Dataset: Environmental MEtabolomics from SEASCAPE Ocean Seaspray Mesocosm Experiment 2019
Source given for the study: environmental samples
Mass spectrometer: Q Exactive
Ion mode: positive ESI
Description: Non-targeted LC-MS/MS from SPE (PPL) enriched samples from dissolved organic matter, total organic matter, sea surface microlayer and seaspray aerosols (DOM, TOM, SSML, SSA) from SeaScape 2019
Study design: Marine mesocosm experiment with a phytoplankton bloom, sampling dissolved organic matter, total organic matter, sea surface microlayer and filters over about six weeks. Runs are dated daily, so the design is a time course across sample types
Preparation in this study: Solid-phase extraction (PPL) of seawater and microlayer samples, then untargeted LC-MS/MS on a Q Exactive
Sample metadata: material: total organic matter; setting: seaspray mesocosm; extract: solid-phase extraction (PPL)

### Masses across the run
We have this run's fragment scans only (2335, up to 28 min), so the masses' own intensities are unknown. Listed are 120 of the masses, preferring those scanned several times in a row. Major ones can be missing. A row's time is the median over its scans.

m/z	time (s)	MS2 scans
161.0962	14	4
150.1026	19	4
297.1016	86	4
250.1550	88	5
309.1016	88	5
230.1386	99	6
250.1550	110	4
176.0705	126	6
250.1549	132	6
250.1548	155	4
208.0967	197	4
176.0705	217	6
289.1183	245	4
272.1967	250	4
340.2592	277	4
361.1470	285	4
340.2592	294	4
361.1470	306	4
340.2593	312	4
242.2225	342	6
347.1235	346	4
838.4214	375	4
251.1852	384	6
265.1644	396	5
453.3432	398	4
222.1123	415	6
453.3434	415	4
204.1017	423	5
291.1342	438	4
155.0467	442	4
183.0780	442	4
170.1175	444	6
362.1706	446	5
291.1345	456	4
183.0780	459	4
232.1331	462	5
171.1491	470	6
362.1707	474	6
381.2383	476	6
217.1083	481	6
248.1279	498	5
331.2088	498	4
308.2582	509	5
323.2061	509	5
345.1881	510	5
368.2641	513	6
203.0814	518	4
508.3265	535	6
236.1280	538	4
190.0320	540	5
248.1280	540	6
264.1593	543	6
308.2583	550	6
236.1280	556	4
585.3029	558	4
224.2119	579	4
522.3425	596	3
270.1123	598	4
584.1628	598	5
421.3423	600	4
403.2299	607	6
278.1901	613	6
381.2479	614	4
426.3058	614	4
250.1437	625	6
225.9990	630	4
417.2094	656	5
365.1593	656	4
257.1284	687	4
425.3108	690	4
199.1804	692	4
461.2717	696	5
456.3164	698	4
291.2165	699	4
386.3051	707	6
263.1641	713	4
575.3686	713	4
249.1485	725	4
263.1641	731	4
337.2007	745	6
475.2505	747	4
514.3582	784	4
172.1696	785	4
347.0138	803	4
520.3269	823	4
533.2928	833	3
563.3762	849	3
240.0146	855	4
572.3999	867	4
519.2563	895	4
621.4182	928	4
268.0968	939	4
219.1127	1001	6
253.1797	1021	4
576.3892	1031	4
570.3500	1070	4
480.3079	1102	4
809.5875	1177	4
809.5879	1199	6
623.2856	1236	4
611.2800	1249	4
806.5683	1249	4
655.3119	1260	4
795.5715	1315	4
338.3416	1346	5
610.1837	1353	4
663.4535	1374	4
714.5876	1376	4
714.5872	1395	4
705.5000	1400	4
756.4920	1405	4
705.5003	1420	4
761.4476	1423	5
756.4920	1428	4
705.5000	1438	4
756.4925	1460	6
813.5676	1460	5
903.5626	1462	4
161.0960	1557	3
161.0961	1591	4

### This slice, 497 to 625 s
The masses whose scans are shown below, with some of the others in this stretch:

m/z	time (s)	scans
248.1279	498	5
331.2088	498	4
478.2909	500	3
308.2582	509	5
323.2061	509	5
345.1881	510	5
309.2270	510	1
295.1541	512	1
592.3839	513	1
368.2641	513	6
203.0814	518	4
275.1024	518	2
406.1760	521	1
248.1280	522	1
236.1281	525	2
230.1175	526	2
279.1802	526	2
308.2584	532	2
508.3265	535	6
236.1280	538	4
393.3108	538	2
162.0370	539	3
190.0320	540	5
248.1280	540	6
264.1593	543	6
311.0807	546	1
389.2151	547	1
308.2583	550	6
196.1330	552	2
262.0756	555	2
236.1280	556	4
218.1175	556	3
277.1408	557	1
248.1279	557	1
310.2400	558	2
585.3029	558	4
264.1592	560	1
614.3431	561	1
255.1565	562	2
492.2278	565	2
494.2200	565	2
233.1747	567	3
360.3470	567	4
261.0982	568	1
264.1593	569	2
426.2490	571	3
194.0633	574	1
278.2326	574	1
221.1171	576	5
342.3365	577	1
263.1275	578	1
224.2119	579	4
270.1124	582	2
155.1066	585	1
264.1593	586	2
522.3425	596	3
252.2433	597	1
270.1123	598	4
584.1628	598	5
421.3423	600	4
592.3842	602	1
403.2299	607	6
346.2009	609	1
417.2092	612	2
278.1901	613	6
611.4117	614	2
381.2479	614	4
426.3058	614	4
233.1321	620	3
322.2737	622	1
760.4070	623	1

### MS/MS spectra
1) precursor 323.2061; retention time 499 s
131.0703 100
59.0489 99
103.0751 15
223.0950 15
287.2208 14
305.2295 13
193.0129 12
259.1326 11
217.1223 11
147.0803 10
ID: Likely formula C15H30O7 ([M+H]+, ion C15H31O7+).
Assigned peaks: 59.0489: C3H7O+ | 103.0751: C5H11O2+ | 131.0703: C6H11O3+ (C9H20O4 lost) | 147.0803: C10H11O+

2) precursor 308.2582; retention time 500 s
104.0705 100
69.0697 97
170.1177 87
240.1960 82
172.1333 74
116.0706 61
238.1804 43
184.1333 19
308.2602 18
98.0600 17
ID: The ion is C19H34NO2+.
Assigned peaks: 69.0697: C5H9+ | 98.0600: C5H8NO+ | 104.0705: C4H10NO2+ | 116.0706: C5H10NO2+ (C14H24 lost) | 170.1177: C9H16NO2+ (C10H18 lost) | 172.1333: C9H18NO2+ (C10H16 lost) | 184.1333: C10H18NO2+ (C9H16 lost) | 238.1804: C14H24NO2+ (C5H10 lost) | 240.1960: C14H26NO2+ (C5H8 lost) | 308.2602: precursor

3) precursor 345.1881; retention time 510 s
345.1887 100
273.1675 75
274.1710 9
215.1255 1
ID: Comes out with scan 1, and together they fit one molecule, C15H30O7, as [M+H]+ there and [M+Na]+ here. That would make the ion C15H30NaO7+.
Assigned peaks: 273.1675: C12H26NaO5+ (C3H4O2 lost) | 345.1887: precursor
Ranked candidates for C15H30O7 [M+Na]+: CC(O)COC(C)COC(C)COC(C)COCCC(=O)O, p=22% | CC(O)COC(C)COC(C)COC(C)COC(C)C(=O)O (in silico), p=12% | CCCCOCCOCCOCCOCCOCCC(=O)O, p=7% | not listed, p=59%

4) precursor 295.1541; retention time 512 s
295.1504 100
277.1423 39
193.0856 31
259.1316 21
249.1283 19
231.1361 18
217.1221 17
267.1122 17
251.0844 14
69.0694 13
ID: Low-mass fragments fit 69.0694 C5H9+.

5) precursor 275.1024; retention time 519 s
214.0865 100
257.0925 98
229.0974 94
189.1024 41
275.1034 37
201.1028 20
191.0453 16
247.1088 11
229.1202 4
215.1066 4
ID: Likely formula C14H14N2O4 ([M+H]+, ion C14H15N2O4+).
Assigned peaks: 189.1024: C11H13N2O+ (C3H2O3 lost) | 191.0453: C9H7N2O3+ (C5H8O lost) | 201.1028: C12H13N2O+ (C2H2O3 lost) | 214.0865: C13H12NO2+ (CH3NO2 lost) | 229.0974: C13H13N2O2+ (CH2O2 lost) | 257.0925: C14H13N2O3+ (H2O lost) | 275.1034: precursor

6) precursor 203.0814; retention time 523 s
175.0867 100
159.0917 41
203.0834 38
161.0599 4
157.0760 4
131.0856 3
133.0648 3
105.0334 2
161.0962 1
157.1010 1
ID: The ion is C11H11N2O2+.
Assigned peaks: 157.0760: C10H9N2+ (CH2O2 lost) | 159.0917: C10H11N2+ (CO2 lost) | 161.0599: C10H9O2+ (CH2N2 lost) | 175.0867: C10H11N2O+ (CO lost) | 203.0834: precursor

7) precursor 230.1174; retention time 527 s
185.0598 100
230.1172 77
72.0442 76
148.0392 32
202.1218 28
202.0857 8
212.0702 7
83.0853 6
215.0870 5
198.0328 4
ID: The ion is C14H16NO2+.
Assigned peaks: 72.0442: C3H6NO+ (C11H10O lost) | 83.0853: C6H11+ (C8H5NO2 lost) | 148.0392: C8H6NO2+ (C6H10 lost) | 185.0598: C12H9O2+ (C2H7N lost) | 202.0857: C12H12NO2+ (C2H4 lost) | 202.1218: C13H16NO+ (CO lost) | 230.1172: precursor

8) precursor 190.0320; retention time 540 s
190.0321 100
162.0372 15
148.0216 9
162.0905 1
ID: The ion is C10H8NOS+.
Assigned peaks: 148.0216: C8H6NS+ (C2H2O lost) | 162.0372: C9H8NS+ (CO lost) | 190.0321: precursor
Ranked candidates for C10H9NO2S [M+H-H2O]+: 3-(1,3-benzothiazol-2-yl)propanoic acid, O=C(O)CCc1nc2ccccc2s1, p=30% | not listed, p=70%

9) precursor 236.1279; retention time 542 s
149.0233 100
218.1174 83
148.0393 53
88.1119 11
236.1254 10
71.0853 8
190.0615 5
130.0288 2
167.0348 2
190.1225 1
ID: Likely formula C13H17NO3 ([M+H]+, ion C13H18NO3+).
Assigned peaks: 71.0853: C5H11+ (C8H7NO3 lost) | 88.1119: C5H14N+ (C8H4O3 lost) | 148.0393: C8H6NO2+ (C5H12O lost) | 149.0233: C8H5O3+ (C5H13N lost) | 218.1174: C13H16NO2+ (H2O lost) | 236.1254: precursor
Ranked candidates for C13H17NO3 [M+H]+: 2-(2-methylbutylcarbamoyl)benzoic acid, CCC(C)CNC(=O)c1ccccc1C(=O)O, p=20% | 2-(3-methylbutylcarbamoyl)benzoic acid, CC(C)CCNC(=O)c1ccccc1C(=O)O, p=5% | not listed, p=75%

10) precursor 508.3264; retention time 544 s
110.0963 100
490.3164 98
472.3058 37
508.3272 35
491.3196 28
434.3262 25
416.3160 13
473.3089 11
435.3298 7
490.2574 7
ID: The ion is C28H46NO7+.
Assigned peaks: 110.0963: C7H12N+ | 416.3160: C26H42NO3+ (C2H4O4 lost) | 434.3262: C26H44NO4+ (C2H2O3 lost) | 472.3058: C28H42NO5+ (2 H2O lost) | 490.3164: C28H44NO6+ (H2O lost) | 508.3272: precursor

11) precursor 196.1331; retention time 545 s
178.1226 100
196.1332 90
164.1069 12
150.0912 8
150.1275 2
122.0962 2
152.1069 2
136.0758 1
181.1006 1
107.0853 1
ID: The ion is C11H18NO2+.
Assigned peaks: 150.0912: C9H12NO+ (C2H6O lost) | 164.1069: C10H14NO+ (CH4O lost) | 178.1226: C11H16NO+ (H2O lost) | 196.1332: precursor

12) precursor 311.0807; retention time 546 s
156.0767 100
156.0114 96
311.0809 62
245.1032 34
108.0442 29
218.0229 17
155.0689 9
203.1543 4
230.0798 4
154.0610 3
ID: Sulfadimethoxine, C12H14N4O4S, [M+H]+, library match (level 2). SMILES COc1cc(NS(=O)(=O)c2ccc(N)cc2)nc(OC)n1. (Benzene and substituted derivatives).
Assigned peaks: 108.0442: C6H6NO+ | 154.0610: C6H8N3O2+ from *Nc1cc(OC)nc(OC)n1 | 156.0114: C6H6NO2S+ from *S(=O)(=O)c1ccc(N)cc1 | 156.0767: C6H10N3O2+ from *Nc1cc(OC)nc(OC)n1 | 218.0229: C6H8N3O4S+ from *S(=O)(=O)Nc1cc(OC)nc(OC)n1 | 245.1032: C12H13N4O2+ (H2O2S lost) | 311.0809: precursor

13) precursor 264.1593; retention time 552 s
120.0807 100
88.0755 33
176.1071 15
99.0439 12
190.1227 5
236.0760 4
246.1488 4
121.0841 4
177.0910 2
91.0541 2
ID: The ion is C15H22NO3+. Class: Benzene and substituted derivatives.
Assigned peaks: 88.0755: C4H10NO+ (C11H12O2 lost) | 99.0439: C5H7O2+ (C10H15NO lost) | 120.0807: C8H10N+ (C7H12O3 lost) | 176.1071: C11H14NO+ (C4H8O2 lost) | 190.1227: C12H16NO+ (C3H6O2 lost) | 246.1488: C15H20NO2+ (H2O lost)

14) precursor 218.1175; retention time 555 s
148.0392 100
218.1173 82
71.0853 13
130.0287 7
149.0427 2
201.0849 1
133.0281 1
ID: The ion is C13H16NO2+.
Assigned peaks: 71.0853: C5H11+ (C8H5NO2 lost) | 148.0392: C8H6NO2+ (C5H10 lost) | 218.1173: precursor

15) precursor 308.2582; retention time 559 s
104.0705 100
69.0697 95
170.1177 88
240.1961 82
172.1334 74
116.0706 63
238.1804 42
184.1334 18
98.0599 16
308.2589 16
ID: The ion is C19H34NO2+.
Assigned peaks: 69.0697: C5H9+ | 98.0599: C5H8NO+ | 104.0705: C4H10NO2+ | 116.0706: C5H10NO2+ (C14H24 lost) | 170.1177: C9H16NO2+ (C10H18 lost) | 172.1334: C9H18NO2+ (C10H16 lost) | 184.1334: C10H18NO2+ (C9H16 lost) | 238.1804: C14H24NO2+ (C5H10 lost) | 240.1961: C14H26NO2+ (C5H8 lost) | 308.2589: precursor

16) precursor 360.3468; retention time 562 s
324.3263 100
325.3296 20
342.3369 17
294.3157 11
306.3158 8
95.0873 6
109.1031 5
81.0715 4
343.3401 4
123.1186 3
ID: Likely formula C21H45NO3 ([M+H]+, ion C21H46NO3+).
Assigned peaks: 294.3157: C20H40N+ | 306.3158: C21H40N+ (3 H2O lost) | 324.3263: C21H42NO+ (2 H2O lost) | 342.3369: C21H44NO2+ (H2O lost)

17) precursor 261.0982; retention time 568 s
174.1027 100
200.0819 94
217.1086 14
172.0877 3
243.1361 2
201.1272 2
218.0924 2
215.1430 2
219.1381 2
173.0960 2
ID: Likely formula C12H12N4O3 ([M+H]+, ion C12H13N4O3+).
Assigned peaks: 174.1027: C10H12N3+ (C2HNO3 lost) | 200.0819: C11H10N3O+ (CH3NO2 lost) | 217.1086: C11H13N4O+ (CO2 lost)

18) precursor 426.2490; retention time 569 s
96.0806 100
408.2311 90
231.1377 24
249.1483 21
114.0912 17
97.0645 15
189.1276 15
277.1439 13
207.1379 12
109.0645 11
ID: Likely formula C22H35NO7 ([M+H]+, ion C22H36NO7+).
Assigned peaks: 96.0806: C6H10N+ | 97.0645: C6H9O+ | 109.0645: C7H9O+ | 114.0912: C6H12NO+ | 189.1276: C13H17O+ | 207.1379: C13H19O2+ | 231.1377: C15H19O2+ (C7H17NO5 lost) | 249.1483: C15H21O3+ (C7H15NO4 lost) | 277.1439: C16H21O4+ (C6H15NO3 lost)

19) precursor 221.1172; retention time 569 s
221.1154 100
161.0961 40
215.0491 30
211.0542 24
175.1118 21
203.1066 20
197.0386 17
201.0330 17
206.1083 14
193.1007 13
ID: Mass differences fit H2O to 203.1066, CH2O2 to 175.1118, C2H4O2 to 161.0961.

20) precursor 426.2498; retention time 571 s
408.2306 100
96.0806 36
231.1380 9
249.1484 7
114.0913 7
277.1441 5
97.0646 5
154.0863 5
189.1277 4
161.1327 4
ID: Best ion formula, uncertain: C22H36NO7+. This scan alone may not settle the call. Some main peaks are unassigned, so the spectrum may be mixed.

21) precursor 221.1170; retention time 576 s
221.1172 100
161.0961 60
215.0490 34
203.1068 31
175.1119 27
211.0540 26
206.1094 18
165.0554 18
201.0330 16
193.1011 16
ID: The ion is C13H17O3+.
Assigned peaks: 161.0961: C11H13O+ (C2H4O2 lost) | 165.0554: C9H9O3+ (C4H8 lost) | 175.1119: C12H15O+ (CH2O2 lost) | 203.1068: C13H15O2+ (H2O lost) | 221.1172: precursor

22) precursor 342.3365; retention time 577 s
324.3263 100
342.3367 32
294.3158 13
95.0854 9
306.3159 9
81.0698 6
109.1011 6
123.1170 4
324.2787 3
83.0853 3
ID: Likely formula C21H43NO2 ([M+H]+, ion C21H44NO2+).
Assigned peaks: 81.0698: C6H9+ | 95.0854: C7H11+ | 109.1011: C8H13+ | 294.3158: C20H40N+ (CH4O2 lost) | 306.3159: C21H40N+ (2 H2O lost) | 324.3263: C21H42NO+ (H2O lost) | 342.3367: precursor

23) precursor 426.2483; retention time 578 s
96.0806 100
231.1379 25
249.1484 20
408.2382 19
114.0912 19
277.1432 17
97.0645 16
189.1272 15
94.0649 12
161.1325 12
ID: The ion is C22H36NO7+.
Assigned peaks: 94.0649: C6H8N+ | 96.0806: C6H10N+ | 97.0645: C6H9O+ | 114.0912: C6H12NO+ | 161.1325: C12H17+ | 189.1272: C13H17O+ | 231.1379: C15H19O2+ (C7H17NO5 lost) | 249.1484: C15H21O3+ (C7H15NO4 lost) | 277.1432: C16H21O4+ (C6H15NO3 lost) | 408.2382: C22H34NO6+ (H2O lost)

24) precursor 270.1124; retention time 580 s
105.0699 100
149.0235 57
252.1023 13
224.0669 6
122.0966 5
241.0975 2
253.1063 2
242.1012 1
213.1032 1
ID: Likely formula C16H15NO3 ([M+H]+, ion C16H16NO3+). Class: Benzene and substituted derivatives.
Assigned peaks: 105.0699: C8H9+ (C8H7NO3 lost) | 122.0966: C8H12N+ (C8H4O3 lost) | 149.0235: C8H5O3+ (C8H11N lost) | 252.1023: C16H14NO2+ (H2O lost)
Ranked candidates for C16H15NO3 [M+H]+: N-Phenethyl-phthalamic acid, O=C(O)c1ccccc1C(=O)NCCc1ccccc1, p=48% | not listed, p=52%

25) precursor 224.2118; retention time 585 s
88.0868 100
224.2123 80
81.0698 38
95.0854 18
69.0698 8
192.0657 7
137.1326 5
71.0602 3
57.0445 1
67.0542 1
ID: Likely formula C13H25N3 ([M+H]+, ion C13H26N3+).
Assigned peaks: 69.0698: C5H9+ (C8H17N3 lost) | 81.0698: C6H9+ (C7H17N3 lost) | 88.0868: C3H10N3+ (C10H16 lost) | 95.0854: C7H11+ (C6H15N3 lost) | 137.1326: C10H17+ (C3H9N3 lost) | 224.2123: precursor

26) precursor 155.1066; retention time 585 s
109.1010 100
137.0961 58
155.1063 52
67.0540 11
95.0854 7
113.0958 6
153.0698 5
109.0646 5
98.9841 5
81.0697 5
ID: Likely formula C9H14O2 ([M+H]+, ion C9H15O2+).
Assigned peaks: 67.0540: C5H7+ (C4H8O2 lost) | 81.0697: C6H9+ (C3H6O2 lost) | 95.0854: C7H11+ (C2H4O2 lost) | 109.0646: C7H9O+ (C2H6O lost) | 109.1010: C8H13+ (CH2O2 lost) | 113.0958: C7H13O+ (C2H2O lost) | 137.0961: C9H13O+ (H2O lost) | 155.1063: precursor

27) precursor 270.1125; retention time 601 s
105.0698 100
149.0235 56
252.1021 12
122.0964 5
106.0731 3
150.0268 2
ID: Likely formula C16H15NO3 ([M+H]+, ion C16H16NO3+). Class: Benzene and substituted derivatives.
Assigned peaks: 105.0698: C8H9+ (C8H7NO3 lost) | 122.0964: C8H12N+ (C8H4O3 lost) | 149.0235: C8H5O3+ (C8H11N lost) | 252.1021: C16H14NO2+ (H2O lost)
Ranked candidates for C16H15NO3 [M+H]+: N-Phenethyl-phthalamic acid, O=C(O)c1ccccc1C(=O)NCCc1ccccc1, p=48% | not listed, p=52%

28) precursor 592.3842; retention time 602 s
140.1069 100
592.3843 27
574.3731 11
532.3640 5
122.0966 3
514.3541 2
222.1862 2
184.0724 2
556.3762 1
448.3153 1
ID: The ion is C33H54NO8+.
Assigned peaks: 140.1069: C8H14NO+ | 532.3640: C31H50NO6+ (C2H4O2 lost) | 574.3731: C33H52NO7+ (H2O lost) | 592.3843: precursor

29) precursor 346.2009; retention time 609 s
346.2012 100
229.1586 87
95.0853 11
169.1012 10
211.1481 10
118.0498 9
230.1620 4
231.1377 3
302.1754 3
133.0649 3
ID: The ion is C20H28NO4+.
Assigned peaks: 95.0853: C7H11+ | 118.0498: C4H8NO3+ | 169.1012: C13H13+ (C7H15NO4 lost) | 211.1481: C16H19+ (C4H9NO4 lost) | 229.1586: C16H21O+ (C4H7NO3 lost) | 346.2012: precursor

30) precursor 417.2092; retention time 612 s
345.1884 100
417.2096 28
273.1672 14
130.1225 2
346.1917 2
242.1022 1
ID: Likely formula C18H34O9 ([M+Na]+, ion C18H34NaO9+).
Assigned peaks: 273.1672: C12H26NaO5+ (C6H8O4 lost) | 345.1884: C15H30NaO7+ (C3H4O2 lost) | 417.2096: precursor
Ranked candidates for C18H34O9 [M+Na]+: C=CCOCCOCCOCCOCCOCCOCCOCCC(=O)O, p=18% | not listed, p=82%

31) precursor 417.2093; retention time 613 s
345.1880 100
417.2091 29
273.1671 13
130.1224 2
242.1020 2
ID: Likely formula C18H34O9 ([M+Na]+, ion C18H34NaO9+). Class: Carboxylic acids and derivatives.
Assigned peaks: 273.1671: C12H26NaO5+ (C6H8O4 lost) | 345.1880: C15H30NaO7+ (C3H4O2 lost) | 417.2091: precursor
Ranked candidates for C18H34O9 [M+Na]+: O=C(O)CCOCCCOCCCOCCCOCCCOCCC(=O)O (in silico), p=15% | C=CCOCCOCCOCCOCCOCCOCCOCCC(=O)O, p=8% | not listed, p=77%

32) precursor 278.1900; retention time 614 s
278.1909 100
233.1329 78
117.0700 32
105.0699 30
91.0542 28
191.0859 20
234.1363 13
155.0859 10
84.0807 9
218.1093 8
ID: Level 2: Amitriptyline | C20H23N | [M+H]+ | CN(C)CCC=C1c2ccccc2CCc2ccccc21. (Dibenzocycloheptenes).
Assigned peaks: 84.0807: C5H10N+ (C15H14 lost) | 91.0542: C7H7+ benzyl/tropylium | 105.0699: C8H9+ (C12H15N lost) | 117.0700: C9H9+ (C11H15N lost) | 155.0859: C12H11+ (C8H13N lost) | 191.0859: C15H11+ (C5H13N lost) | 218.1093: C17H14+• | 233.1329: C18H17+ (C2H7N lost) | 278.1909: precursor

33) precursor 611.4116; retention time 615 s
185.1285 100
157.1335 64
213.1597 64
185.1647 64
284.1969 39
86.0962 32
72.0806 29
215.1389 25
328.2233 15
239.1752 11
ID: The ion is C30H55N6O7+. Class: Carboxylic acids and derivatives.
Assigned peaks: 72.0806: C4H10N+ | 86.0962: C5H12N+ | 157.1335: C8H17N2O+ | 185.1285: C9H17N2O2+ | 185.1647: C10H21N2O+ | 213.1597: C11H21N2O2+ | 215.1389: C10H19N2O3+ | 239.1752: C13H23N2O2+ | 284.1969: C14H26N3O3+ | 328.2233: C16H30N3O4+

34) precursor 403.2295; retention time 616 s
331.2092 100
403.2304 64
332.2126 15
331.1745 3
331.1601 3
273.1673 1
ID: Likely formula C18H36O8 ([M+Na]+, ion C18H36NaO8+).
Assigned peaks: 331.2092: C15H32NaO6+ (C3H4O2 lost) | 403.2304: precursor
Ranked candidates for C18H36O8 [M+Na]+: CCC(C)COCCOCCOCCOCCOCCOCCC(=O)O, p=24% | CC(O)COC(C)COC(C)COC(C)COC(C)COCCC(=O)O, p=23% | CCCCCOCCOCCOCCOCCOCCOCCC(=O)O, p=4% | not listed, p=49%

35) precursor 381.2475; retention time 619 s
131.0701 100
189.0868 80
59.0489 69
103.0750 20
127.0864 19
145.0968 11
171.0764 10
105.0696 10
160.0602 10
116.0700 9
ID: Best ion formula, uncertain: C18H37O8+.
Assigned peaks: 59.0489: C3H7O+ | 103.0750: C5H11O2+ | 105.0696: C8H9+ | 131.0701: C6H11O3+
Ranked candidates for C18H36O8 [M+H]+: CC(O)COC(C)COC(C)COC(C)COC(C)COC(C)C(=O)O (in silico), p=15% | CC(O)COC(C)COC(C)COC(C)C(=O)OC(C)COC(C)CO, p=5% | not listed, p=80%

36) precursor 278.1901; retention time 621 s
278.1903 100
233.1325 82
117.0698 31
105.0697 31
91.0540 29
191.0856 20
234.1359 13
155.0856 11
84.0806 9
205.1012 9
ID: Amitriptyline, C20H23N, [M+H]+, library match (level 2). SMILES CN(C)CCC=C1c2ccccc2CCc2ccccc21. Compound class: Benzenoids > Dibenzocycloheptenes.
Assigned peaks: 84.0806: C5H10N+ (C15H14 lost) | 91.0540: C7H7+ benzyl/tropylium | 105.0697: C8H9+ (C12H15N lost) | 117.0698: C9H9+ (C11H15N lost) | 155.0856: C12H11+ (C8H13N lost) | 191.0856: C15H11+ (C5H13N lost) | 205.1012: C16H13+ from *C=C1c2ccccc2CCc2ccccc21 | 233.1325: C18H17+ (C2H7N lost) | 278.1903: precursor

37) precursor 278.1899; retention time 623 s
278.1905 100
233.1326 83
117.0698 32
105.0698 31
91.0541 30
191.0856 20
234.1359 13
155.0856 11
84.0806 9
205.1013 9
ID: Amitriptyline, C20H23N, [M+H]+, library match (level 2). SMILES c1ccc2c(c1)C(=CCCN(C)C)c1ccccc1CC2. Belongs to Dibenzocycloheptenes.
Assigned peaks: 84.0806: C5H10N+ (C15H14 lost) | 91.0541: C7H7+ benzyl/tropylium | 105.0698: C8H9+ (C12H15N lost) | 117.0698: C9H9+ (C11H15N lost) | 155.0856: C12H11+ (C8H13N lost) | 191.0856: C15H11+ (C5H13N lost) | 205.1013: C16H13+ from *C=C1c2ccccc2CCc2ccccc21 | 233.1326: C18H17+ (C2H7N lost) | 278.1905: precursor

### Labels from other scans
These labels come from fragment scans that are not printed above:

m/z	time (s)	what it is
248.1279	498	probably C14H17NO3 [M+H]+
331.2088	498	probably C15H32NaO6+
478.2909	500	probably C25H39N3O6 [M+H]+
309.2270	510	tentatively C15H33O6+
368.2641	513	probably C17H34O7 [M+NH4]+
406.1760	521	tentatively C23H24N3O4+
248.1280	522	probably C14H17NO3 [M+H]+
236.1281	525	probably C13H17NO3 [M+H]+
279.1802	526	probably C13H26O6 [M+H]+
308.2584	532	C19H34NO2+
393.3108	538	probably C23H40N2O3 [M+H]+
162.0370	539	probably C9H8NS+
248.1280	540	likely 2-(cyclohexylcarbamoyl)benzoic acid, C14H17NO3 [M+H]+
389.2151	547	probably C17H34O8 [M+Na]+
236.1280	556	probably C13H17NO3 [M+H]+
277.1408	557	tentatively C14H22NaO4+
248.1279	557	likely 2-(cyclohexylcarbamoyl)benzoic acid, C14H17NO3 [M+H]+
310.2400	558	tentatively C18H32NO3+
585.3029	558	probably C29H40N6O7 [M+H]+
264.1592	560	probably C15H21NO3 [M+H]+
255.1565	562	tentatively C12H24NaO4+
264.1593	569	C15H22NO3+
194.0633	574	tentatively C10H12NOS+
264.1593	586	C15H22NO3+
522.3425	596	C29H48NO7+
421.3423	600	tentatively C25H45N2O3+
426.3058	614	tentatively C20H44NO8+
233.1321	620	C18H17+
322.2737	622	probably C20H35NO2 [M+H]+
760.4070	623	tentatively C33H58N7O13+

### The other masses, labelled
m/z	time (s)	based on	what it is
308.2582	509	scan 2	C19H34NO2+
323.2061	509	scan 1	probably C15H30O7 [M+H]+
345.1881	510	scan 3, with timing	probably [M+Na]+ of the molecule that gives 323.2061 (C15H30O7)
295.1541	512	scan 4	no label
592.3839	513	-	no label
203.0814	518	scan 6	C11H11N2O2+
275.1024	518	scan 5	probably C14H14N2O4 [M+H]+
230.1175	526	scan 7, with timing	probably [M+H-H2O]+ of the molecule that gives 248.1280 (C14H17NO3)
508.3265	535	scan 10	C28H46NO7+
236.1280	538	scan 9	probably C13H17NO3 [M+H]+
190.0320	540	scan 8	C10H8NOS+
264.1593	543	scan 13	C15H22NO3+
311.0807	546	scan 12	putatively Sulfadimethoxine, C12H14N4O4S [M+H]+, often an added standard
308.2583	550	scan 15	C19H34NO2+
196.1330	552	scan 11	C11H18NO2+
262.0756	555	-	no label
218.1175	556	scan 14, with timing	probably [M+H-H2O]+ of the molecule that gives 236.1280 (C13H17NO3)
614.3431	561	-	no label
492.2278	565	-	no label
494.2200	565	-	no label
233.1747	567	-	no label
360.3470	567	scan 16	probably C21H45NO3 [M+H]+
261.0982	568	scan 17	probably C12H12N4O3 [M+H]+
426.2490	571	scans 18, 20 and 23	probably C22H35NO7 [M+H]+
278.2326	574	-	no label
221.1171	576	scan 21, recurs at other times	C13H17O3+ (perhaps background, or a peak's tail)
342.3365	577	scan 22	probably C21H43NO2 [M+H]+
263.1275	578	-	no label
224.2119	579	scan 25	probably C13H25N3 [M+H]+
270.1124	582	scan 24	probably C16H15NO3 [M+H]+
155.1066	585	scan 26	probably C9H14O2 [M+H]+
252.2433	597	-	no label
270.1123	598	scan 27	probably C16H15NO3 [M+H]+
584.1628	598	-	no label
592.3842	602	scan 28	C33H54NO8+
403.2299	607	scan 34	probably C18H36O8 [M+Na]+
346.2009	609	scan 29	C20H28NO4+
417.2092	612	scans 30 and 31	probably C18H34O9 [M+Na]+
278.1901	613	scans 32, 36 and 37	putatively Amitriptyline, C20H23N [M+H]+
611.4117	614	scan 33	C30H55N6O7+
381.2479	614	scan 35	tentatively C18H37O8+

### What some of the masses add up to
- At 509 s, 2 masses probably come from one molecule, C15H30O7: 323.2061 [M+H]+ and 345.1881 [M+Na]+.
- At 522 s, 2 masses probably come from one molecule, C14H17NO3: 248.1280 [M+H]+ and 230.1175 [M+H-H2O]+.
- At 556 s, 2 masses probably come from one molecule, C13H17NO3: 236.1280 [M+H]+ and 218.1175 [M+H-H2O]+.